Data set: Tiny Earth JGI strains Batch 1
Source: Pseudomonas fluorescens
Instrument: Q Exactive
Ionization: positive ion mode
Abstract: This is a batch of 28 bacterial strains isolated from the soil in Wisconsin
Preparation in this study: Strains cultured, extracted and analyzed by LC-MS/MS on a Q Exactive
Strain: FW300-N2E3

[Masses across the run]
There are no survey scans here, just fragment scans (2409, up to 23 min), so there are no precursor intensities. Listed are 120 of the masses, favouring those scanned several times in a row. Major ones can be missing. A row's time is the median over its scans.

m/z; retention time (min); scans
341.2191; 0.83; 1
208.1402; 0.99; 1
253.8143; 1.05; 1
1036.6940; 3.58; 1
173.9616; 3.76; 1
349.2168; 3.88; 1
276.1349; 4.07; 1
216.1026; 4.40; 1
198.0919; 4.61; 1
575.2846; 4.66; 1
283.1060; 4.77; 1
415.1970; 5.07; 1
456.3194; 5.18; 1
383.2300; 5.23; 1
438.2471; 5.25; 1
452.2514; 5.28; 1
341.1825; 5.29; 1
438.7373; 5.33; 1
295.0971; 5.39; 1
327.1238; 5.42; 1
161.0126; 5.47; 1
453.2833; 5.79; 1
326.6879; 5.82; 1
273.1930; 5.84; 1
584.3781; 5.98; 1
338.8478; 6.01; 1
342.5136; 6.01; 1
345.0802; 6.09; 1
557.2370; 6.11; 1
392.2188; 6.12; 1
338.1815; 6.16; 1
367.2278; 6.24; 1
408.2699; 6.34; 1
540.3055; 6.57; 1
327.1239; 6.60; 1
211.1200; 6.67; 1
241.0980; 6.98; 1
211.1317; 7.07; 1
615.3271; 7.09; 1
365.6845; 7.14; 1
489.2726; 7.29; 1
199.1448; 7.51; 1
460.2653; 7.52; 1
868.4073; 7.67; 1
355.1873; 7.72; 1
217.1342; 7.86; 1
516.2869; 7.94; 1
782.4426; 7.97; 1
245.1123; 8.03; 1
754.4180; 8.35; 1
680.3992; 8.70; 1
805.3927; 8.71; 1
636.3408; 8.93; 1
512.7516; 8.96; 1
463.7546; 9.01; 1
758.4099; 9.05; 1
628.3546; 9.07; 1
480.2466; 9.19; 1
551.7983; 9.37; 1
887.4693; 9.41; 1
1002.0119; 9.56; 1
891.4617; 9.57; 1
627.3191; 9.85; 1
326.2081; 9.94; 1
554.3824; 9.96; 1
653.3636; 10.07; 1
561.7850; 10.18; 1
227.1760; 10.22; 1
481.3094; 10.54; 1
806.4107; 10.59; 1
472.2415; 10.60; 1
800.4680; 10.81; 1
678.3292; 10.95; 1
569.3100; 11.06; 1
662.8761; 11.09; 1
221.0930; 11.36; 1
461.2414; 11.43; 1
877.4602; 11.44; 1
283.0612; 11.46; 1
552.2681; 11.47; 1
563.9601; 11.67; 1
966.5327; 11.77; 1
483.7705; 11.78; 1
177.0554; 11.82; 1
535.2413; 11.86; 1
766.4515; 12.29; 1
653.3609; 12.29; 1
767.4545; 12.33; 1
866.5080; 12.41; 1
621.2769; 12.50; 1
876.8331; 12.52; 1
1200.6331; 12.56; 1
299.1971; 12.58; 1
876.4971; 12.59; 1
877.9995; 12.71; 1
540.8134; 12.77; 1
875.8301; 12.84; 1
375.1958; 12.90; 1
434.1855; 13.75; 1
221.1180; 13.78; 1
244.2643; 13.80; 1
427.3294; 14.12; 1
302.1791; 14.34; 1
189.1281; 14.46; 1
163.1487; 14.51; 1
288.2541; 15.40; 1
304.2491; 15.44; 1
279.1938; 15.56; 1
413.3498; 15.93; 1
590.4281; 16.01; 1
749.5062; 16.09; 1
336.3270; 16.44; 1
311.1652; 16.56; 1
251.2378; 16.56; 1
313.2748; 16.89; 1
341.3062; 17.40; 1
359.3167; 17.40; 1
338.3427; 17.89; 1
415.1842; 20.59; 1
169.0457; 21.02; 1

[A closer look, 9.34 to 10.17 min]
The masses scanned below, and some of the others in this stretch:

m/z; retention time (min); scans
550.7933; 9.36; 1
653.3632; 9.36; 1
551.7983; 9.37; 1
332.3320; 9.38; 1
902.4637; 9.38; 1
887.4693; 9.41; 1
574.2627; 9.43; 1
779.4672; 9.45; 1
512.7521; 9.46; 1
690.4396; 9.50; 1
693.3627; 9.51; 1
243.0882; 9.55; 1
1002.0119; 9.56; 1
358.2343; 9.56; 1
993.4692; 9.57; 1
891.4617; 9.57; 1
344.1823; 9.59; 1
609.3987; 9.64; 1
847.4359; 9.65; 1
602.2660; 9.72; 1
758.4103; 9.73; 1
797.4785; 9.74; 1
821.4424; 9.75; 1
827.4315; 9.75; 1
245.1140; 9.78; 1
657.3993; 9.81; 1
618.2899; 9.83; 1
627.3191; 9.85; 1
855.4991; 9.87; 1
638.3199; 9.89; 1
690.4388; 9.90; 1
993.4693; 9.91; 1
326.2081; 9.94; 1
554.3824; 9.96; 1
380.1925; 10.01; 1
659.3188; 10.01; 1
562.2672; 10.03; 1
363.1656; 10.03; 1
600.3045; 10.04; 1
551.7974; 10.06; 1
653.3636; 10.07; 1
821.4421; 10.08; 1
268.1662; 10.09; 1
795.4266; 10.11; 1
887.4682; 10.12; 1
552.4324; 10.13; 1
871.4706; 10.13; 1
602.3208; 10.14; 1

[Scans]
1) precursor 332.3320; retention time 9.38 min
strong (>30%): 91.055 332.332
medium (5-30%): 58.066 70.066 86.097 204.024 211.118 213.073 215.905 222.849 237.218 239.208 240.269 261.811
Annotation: Composition C23H42N+; not identified further. Likely class: Benzene and substituted derivatives.
Peak formulas, by exact mass: 332.332 C23H42N+ precursor; 240.269 C16H34N+ (loss of C7H8); 91.055 C7H7+; 86.097 C5H12N+; 70.066 C4H8N+; 58.066 C3H8N+

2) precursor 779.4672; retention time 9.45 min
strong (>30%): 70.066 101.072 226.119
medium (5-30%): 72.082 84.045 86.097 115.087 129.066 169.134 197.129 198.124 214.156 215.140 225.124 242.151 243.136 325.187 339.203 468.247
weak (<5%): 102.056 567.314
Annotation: C37H63N8O10+; most likely C37H62N8O10 as [M+H]+. No structure assigned. Likely class: Carboxylic acids and derivatives.
Peak formulas, by exact mass: 567.314 C26H43N6O8+; 468.247 C21H34N5O7+; 325.187 C14H29O8+; 242.151 C11H20N3O3+; 226.119 C10H16N3O3+; 225.124 C11H17N2O3+; 215.140 C10H19N2O3+; 214.156 C10H20N3O2+; 198.124 C9H16N3O2+; 197.129 C10H17N2O2+; 169.134 C9H17N2O+; 129.066 C5H9N2O2+; 115.087 C5H11N2O+; 102.056 C4H8NO2+; 101.072 C4H9N2O+; 86.097 C5H12N+; 84.045 C4H6NO+; 72.082 C4H10N+; 70.066 C4H8N+

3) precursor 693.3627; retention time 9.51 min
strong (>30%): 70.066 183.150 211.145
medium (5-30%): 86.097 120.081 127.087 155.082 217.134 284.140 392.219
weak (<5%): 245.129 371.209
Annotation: C36H49N6O8+; most likely C36H48N6O8 as [M+H]+. No structure assigned.
Peak formulas, by exact mass: 392.219 C20H30N3O5+; 284.140 C16H18N3O2+; 217.134 C13H17N2O+; 211.145 C11H19N2O2+; 183.150 C10H19N2O+; 155.082 C7H11N2O2+; 127.087 C6H11N2O+; 120.081 C8H10N+; 86.097 C5H12N+; 70.066 C4H8N+

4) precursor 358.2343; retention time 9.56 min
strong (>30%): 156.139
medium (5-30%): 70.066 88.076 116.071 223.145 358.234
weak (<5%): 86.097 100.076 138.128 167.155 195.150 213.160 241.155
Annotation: Composition C17H32N3O5+; not identified further.
Peak formulas, by exact mass: 358.234 C17H32N3O5+ precursor; 241.155 C12H21N2O3+ (loss of C5H11NO2); 223.145 C12H19N2O2+ (loss of C5H13NO3); 156.139 C9H18NO+; 116.071 C5H10NO2+; 88.076 C4H10NO+; 70.066 C4H8N+

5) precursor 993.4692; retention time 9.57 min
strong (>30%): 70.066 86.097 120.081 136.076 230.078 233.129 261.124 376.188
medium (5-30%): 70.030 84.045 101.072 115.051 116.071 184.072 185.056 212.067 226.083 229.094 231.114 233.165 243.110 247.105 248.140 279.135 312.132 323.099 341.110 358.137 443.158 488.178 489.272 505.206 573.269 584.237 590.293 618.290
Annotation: C47H65N10O14+; most likely C47H64N10O14 as [M+H]+. No structure assigned.
Peak formulas, by exact mass: 376.188 C19H26N3O5+; 323.099 C12H19O10+; 312.132 C12H18N5O5+; 279.135 C14H19N2O4+; 261.124 C14H17N2O3+; 248.140 C13H18N3O2+; 247.105 C8H15N4O5+; 243.110 C9H15N4O4+; 233.165 C14H21N2O+; 233.129 C13H17N2O2+; 231.114 C13H15N2O2+; 230.078 C8H12N3O5+; 226.083 C9H12N3O4+; 212.067 C8H10N3O4+; 185.056 C7H9N2O4+; 136.076 C8H10NO+; 120.081 C8H10N+; 116.071 C5H10NO2+; 115.051 C4H7N2O2+; 101.072 C4H9N2O+; 86.097 C5H12N+; 84.045 C4H6NO+; 70.066 C4H8N+; 70.030 C3H4NO+

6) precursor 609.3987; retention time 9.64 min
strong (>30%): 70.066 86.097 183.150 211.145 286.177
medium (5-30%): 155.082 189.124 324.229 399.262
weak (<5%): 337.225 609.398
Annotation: C30H53N6O7+; most likely C30H52N6O7 as [M+H]+. No structure assigned.
Peak formulas, by exact mass: 609.398 C30H53N6O7+ precursor; 399.262 C19H35N4O5+; 337.225 C17H29N4O3+; 324.229 C17H30N3O3+; 286.177 C13H24N3O4+; 211.145 C11H19N2O2+; 189.124 C8H17N2O3+; 183.150 C10H19N2O+; 155.082 C7H11N2O2+; 86.097 C5H12N+; 70.066 C4H8N+

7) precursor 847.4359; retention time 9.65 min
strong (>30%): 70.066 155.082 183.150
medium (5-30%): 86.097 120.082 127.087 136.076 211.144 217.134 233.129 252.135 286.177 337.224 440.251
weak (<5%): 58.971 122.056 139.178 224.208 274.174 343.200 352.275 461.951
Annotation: C43H59N8O10+; most likely C43H58N8O10 as [M+H]+. No structure assigned.
Peak formulas, by exact mass: 352.275 C23H34N3+; 286.177 C13H24N3O4+; 252.135 C12H18N3O3+; 233.129 C13H17N2O2+; 217.134 C13H17N2O+; 183.150 C10H19N2O+; 155.082 C7H11N2O2+; 136.076 C8H10NO+; 127.087 C6H11N2O+; 120.082 C8H10N+; 86.097 C5H12N+; 70.066 C4H8N+

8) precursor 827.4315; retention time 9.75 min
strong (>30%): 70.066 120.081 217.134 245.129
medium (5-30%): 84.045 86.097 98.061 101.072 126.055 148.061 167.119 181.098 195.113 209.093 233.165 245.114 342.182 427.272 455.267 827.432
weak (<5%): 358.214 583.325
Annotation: C40H59N8O11+; most likely C40H58N8O11 as [M+H]+. No structure assigned.
Peak formulas, by exact mass: 827.432 C40H59N8O11+ precursor; 427.272 C24H35N4O3+; 342.182 C19H24N3O3+; 245.129 C14H17N2O2+; 245.114 C10H17N2O5+; 233.165 C14H21N2O+; 217.134 C13H17N2O+; 209.093 C10H13N2O3+; 195.113 C10H15N2O2+; 181.098 C9H13N2O2+; 167.119 C9H15N2O+; 148.061 C5H10NO4+; 126.055 C6H8NO2+; 120.081 C8H10N+; 101.072 C4H9N2O+; 98.061 C5H8NO+; 86.097 C5H12N+; 84.045 C4H6NO+; 70.066 C4H8N+

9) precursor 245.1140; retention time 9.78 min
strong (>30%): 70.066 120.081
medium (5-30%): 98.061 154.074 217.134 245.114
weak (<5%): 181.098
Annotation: C10H17N2O5+; most likely C10H16N2O5 as [M+H]+. No structure assigned.
Peak formulas, by exact mass: 245.114 C10H17N2O5+ precursor; 181.098 C9H13N2O2+ (loss of CH2O2 + H2O); 120.081 C8H10N+ (loss of C2H7NO5); 98.061 C5H8NO+ (loss of C5H9NO4); 70.066 C4H8N+ (loss of C6H9NO5)
Possible structures for C10H16N2O5 [M+H]+ (probability): Prolylglutamic acid, O=C(O)CCC(NC(=O)C1CCCN1)C(=O)O, p=0.52; other, p=0.48

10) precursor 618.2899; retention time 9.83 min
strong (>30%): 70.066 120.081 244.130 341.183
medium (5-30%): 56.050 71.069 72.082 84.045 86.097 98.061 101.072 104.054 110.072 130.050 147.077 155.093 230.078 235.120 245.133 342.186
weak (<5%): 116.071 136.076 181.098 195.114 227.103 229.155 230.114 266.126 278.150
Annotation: C28H40N7O9+; most likely C28H39N7O9 as [M+H]+. No structure assigned.
Peak formulas, by exact mass: 266.126 C11H16N5O3+; 244.130 C10H18N3O4+; 235.120 C11H15N4O2+; 230.078 C8H12N3O5+; 195.114 C10H15N2O2+; 181.098 C9H13N2O2+; 155.093 C6H11N4O+; 147.077 C5H11N2O3+; 136.076 C8H10NO+; 130.050 C5H8NO3+; 120.081 C8H10N+; 110.072 C5H8N3+; 101.072 C4H9N2O+; 98.061 C5H8NO+; 86.097 C5H12N+; 84.045 C4H6NO+; 72.082 C4H10N+; 70.066 C4H8N+; 56.050 C3H6N+

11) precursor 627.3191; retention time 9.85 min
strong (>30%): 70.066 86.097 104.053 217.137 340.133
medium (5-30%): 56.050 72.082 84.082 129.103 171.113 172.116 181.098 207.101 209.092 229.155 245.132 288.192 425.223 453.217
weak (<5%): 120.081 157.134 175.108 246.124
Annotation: C28H47N6O8S+; most likely C28H46N6O8S as [M+H]+. No structure assigned.
Peak formulas, by exact mass: 246.124 C13H16N3O2+; 229.155 C11H21N2O3+; 217.137 C10H21N2OS+; 209.092 C10H13N2O3+; 181.098 C9H13N2O2+; 175.108 C7H15N2O3+; 172.116 C9H18NS+; 171.113 C8H15N2O2+; 157.134 C8H17N2O+; 129.103 C6H13N2O+; 104.053 C4H10NS+; 86.097 C5H12N+; 84.082 C5H10N+; 72.082 C4H10N+; 70.066 C4H8N+; 56.050 C3H6N+
Possible structures for C28H46N6O8S [M+H]+ (probability): CCC(C)C(NC(=O)C(CCSC)NC(=O)C1CCCN1C(=O)C1CCC(=O)N1)C(=O)NCC(=O)NC(C(=O)O)C(C)C (in silico), p=0.18; other, p=0.82

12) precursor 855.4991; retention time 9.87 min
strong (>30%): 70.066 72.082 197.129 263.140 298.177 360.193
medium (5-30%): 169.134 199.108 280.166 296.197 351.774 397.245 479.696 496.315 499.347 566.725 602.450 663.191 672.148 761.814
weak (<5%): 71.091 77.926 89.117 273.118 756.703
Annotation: C43H67N8O10+; most likely C43H66N8O10 as [M+H]+. No structure assigned.
Peak formulas, by exact mass: 499.347 C20H47N6O8+; 360.193 C19H26N3O4+; 298.177 C14H24N3O4+; 296.197 C13H24N6O2+•; 280.166 C14H22N3O3+; 273.118 C9H21O9+; 263.140 C14H19N2O3+; 199.108 C9H15N2O3+; 197.129 C10H17N2O2+; 169.134 C9H17N2O+; 72.082 C4H10N+; 70.066 C4H8N+
Possible structures for C43H66N8O10 [M+H]+ (probability): CC(C)C(NC(=O)C(NC(=O)C1CCCN1C(=O)C(N)C(C)O)C(C)C)C(=O)NC(C(=O)N1CCCC1C(=O)N1CCCC1C(=O)NC(Cc1ccccc1)C(=O)O)C(C)C, p=0.51; other, p=0.49

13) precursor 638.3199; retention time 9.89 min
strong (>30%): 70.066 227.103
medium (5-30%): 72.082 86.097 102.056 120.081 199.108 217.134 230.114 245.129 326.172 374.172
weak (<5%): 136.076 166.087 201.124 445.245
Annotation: C33H44N5O8+; most likely C33H43N5O8 as [M+H]+. No structure assigned.
Peak formulas, by exact mass: 374.172 C19H24N3O5+; 326.172 C15H24N3O5+; 245.129 C14H17N2O2+; 230.114 C9H16N3O4+; 227.103 C10H15N2O4+; 217.134 C13H17N2O+; 201.124 C9H17N2O3+; 199.108 C9H15N2O3+; 166.087 C9H12NO2+; 136.076 C8H10NO+; 120.081 C8H10N+; 102.056 C4H8NO2+; 86.097 C5H12N+; 72.082 C4H10N+; 70.066 C4H8N+
Possible structures for C33H43N5O8 [M+H]+ (probability): CC(C)C(NC(=O)C(CCC(=O)O)NC(=O)C1CCCN1C(=O)C(N)Cc1ccccc1)C(=O)NC(Cc1ccccc1)C(=O)O (in silico), p=0.19; other, p=0.81

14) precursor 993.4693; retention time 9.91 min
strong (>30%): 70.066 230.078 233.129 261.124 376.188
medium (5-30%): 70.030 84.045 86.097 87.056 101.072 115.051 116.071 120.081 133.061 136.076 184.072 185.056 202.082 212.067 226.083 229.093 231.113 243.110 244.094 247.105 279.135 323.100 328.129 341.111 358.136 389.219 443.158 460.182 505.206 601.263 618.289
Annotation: C47H65N10O14+; most likely C47H64N10O14 as [M+H]+. No structure assigned.
Peak formulas, by exact mass: 389.219 C19H33O8+; 376.188 C19H26N3O5+; 341.111 C13H17N4O7+; 323.100 C13H15N4O6+; 279.135 C14H19N2O4+; 261.124 C14H17N2O3+; 247.105 C8H15N4O5+; 244.094 C9H14N3O5+; 243.110 C9H15N4O4+; 233.129 C13H17N2O2+; 231.113 C13H15N2O2+; 230.078 C8H12N3O5+; 226.083 C9H12N3O4+; 212.067 C8H10N3O4+; 202.082 C7H12N3O4+; 185.056 C7H9N2O4+; 136.076 C8H10NO+; 133.061 C4H9N2O3+; 120.081 C8H10N+; 116.071 C5H10NO2+; 115.051 C4H7N2O2+; 101.072 C4H9N2O+; 87.056 C3H7N2O+; 86.097 C5H12N+; 84.045 C4H6NO+; 70.066 C4H8N+; 70.030 C3H4NO+

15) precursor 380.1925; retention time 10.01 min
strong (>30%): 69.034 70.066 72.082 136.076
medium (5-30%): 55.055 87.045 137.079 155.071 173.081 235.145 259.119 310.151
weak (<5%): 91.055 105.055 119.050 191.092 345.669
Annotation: Composition C16H30NO9+; not identified further.
Peak formulas, by exact mass: 310.151 C12H24NO8+ (loss of C4H6O); 259.119 C12H19O6+ (loss of C4H11NO3); 191.092 C8H15O5+ (loss of C8H15NO4); 173.081 C8H13O4+; 155.071 C8H11O3+; 105.055 C4H9O3+; 91.055 C7H7+; 87.045 C4H7O2+; 69.034 C4H5O+; 55.055 C4H7+

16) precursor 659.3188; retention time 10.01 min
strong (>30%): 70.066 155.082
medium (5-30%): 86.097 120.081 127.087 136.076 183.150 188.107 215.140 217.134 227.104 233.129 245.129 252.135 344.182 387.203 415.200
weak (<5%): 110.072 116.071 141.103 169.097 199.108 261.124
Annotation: C35H43N6O7+; most likely C35H42N6O7 as [M+H]+. No structure assigned.
Peak formulas, by exact mass: 415.200 C21H27N4O5+; 387.203 C20H27N4O4+; 344.182 C15H26N3O6+; 252.135 C12H18N3O3+; 245.129 C14H17N2O2+; 233.129 C13H17N2O2+; 227.104 C10H15N2O4+; 217.134 C13H17N2O+; 215.140 C10H19N2O3+; 188.107 C12H14NO+; 183.150 C10H19N2O+; 155.082 C7H11N2O2+; 136.076 C8H10NO+; 127.087 C6H11N2O+; 120.081 C8H10N+; 86.097 C5H12N+; 70.066 C4H8N+
Possible structures for C35H42N6O7 [M+H]+ (probability): O=C1NC(Cc2ccc(O)cc2)C(=O)N2CCCC2C(=O)NC(Cc2ccccc2)C(=O)N2CCCC2C(=O)NCC(=O)N2CCCC12 (in silico), p=0.08; O=C1NC(Cc2ccccc2)C(=O)N2CCCC2C(=O)NC(Cc2ccc(O)cc2)C(=O)N2CCCC2C(=O)NCC(=O)N2CCCC12 (in silico), p=0.03; other, p=0.89

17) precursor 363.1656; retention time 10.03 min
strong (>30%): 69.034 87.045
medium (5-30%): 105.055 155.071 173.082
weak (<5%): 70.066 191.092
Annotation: [M+H]+ of C16H26O9, probably CC(O)CC(=O)OC(C)CC(=O)OC(C)CC(=O)OC(C)CC(=O)O.
Peak formulas, by exact mass: 173.082 C8H13O4+ (loss of C8H14O5); 155.071 C8H11O3+; 105.055 C4H9O3+; 87.045 C4H7O2+; 69.034 C4H5O+
Possible structures for C16H26O9 [M+H]+ (probability): CC(O)CC(=O)OC(C)CC(=O)OC(C)CC(=O)OC(C)CC(=O)O, p=0.72; other, p=0.28

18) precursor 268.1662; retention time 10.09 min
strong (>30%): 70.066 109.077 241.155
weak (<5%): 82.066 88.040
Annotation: C13H22N3O3+; most likely C13H21N3O3 as [M+H]+. No structure assigned.
Peak formulas, by exact mass: 241.155 C12H21N2O3+ (loss of HCN); 109.077 C6H9N2+ (loss of C7H13NO3); 82.066 C5H8N+ (loss of C8H14N2O3); 70.066 C4H8N+ (loss of C9H14N2O3)
Possible structures for C13H21N3O3 [M+H]+ (probability): CC(C)CC(NC(=O)C1CCCN1CC#N)C(=O)O (in silico), p=0.13; other, p=0.87

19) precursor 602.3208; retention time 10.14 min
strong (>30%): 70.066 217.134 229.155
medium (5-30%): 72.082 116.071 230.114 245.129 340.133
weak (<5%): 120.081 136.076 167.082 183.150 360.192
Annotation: C30H44N5O8+; most likely C30H43N5O8 as [M+H]+. No structure assigned.
Peak formulas, by exact mass: 360.192 C19H26N3O4+; 245.129 C14H17N2O2+; 230.114 C9H16N3O4+; 229.155 C11H21N2O3+; 217.134 C13H17N2O+; 167.082 C8H11N2O2+; 116.071 C5H10NO2+; 72.082 C4H10N+; 70.066 C4H8N+

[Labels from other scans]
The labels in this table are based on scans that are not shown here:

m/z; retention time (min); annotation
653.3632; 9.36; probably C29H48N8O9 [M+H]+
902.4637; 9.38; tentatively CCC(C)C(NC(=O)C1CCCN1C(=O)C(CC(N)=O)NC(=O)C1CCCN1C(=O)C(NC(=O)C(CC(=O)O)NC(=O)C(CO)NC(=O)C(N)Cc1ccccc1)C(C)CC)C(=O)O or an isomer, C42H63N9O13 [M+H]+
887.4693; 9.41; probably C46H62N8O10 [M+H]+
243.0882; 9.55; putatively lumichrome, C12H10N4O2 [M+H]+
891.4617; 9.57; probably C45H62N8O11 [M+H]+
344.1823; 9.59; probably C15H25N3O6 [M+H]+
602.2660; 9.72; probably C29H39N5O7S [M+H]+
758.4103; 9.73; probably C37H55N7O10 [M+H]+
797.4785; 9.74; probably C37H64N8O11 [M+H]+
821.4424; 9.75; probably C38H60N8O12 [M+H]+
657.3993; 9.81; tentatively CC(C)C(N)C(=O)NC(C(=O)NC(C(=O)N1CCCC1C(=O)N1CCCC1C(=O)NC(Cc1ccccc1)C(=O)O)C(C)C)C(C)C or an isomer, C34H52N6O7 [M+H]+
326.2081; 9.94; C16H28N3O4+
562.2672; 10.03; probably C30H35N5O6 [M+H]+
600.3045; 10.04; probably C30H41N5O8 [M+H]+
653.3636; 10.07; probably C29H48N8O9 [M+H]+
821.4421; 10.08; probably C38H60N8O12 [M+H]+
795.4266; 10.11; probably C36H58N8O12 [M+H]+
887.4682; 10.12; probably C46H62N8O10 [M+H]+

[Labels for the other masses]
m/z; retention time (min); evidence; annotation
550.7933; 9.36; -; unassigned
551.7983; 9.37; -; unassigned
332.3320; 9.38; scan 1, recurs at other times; C23H42N+ (perhaps background, or a peak's tail)
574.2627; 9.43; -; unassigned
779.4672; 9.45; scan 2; probably C37H62N8O10 [M+H]+
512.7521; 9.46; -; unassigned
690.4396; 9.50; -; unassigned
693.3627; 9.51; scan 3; probably C36H48N6O8 [M+H]+
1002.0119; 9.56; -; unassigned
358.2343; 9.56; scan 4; C17H32N3O5+
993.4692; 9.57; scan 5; probably C47H64N10O14 [M+H]+
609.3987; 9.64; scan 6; probably C30H52N6O7 [M+H]+
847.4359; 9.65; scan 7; probably C43H58N8O10 [M+H]+
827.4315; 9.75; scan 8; probably C40H58N8O11 [M+H]+
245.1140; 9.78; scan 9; probably C10H16N2O5 [M+H]+
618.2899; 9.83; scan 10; probably C28H39N7O9 [M+H]+
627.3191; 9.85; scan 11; probably C28H46N6O8S [M+H]+
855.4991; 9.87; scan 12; probably C43H66N8O10 [M+H]+
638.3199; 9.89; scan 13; probably C33H43N5O8 [M+H]+
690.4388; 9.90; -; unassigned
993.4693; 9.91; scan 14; probably C47H64N10O14 [M+H]+
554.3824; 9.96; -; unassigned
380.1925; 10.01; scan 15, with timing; probably [M+NH4]+ of the molecule that gives 363.1656 (C16H26O9)
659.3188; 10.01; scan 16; probably C35H42N6O7 [M+H]+
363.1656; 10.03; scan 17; likely CC(O)CC(=O)OC(C)CC(=O)OC(C)CC(=O)OC(C)CC(=O)O, C16H26O9 [M+H]+
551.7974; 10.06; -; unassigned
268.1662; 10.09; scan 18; probably C13H21N3O3 [M+H]+
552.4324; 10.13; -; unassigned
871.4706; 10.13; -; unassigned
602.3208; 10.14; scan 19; probably C30H43N5O8 [M+H]+

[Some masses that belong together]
- At 10.03 min, 2 masses probably come from one molecule, likely CC(O)CC(=O)OC(C)CC(=O)OC(C)CC(=O)OC(C)CC(=O)O (C16H26O9): 363.1656 [M+H]+ and 380.1925 [M+NH4]+.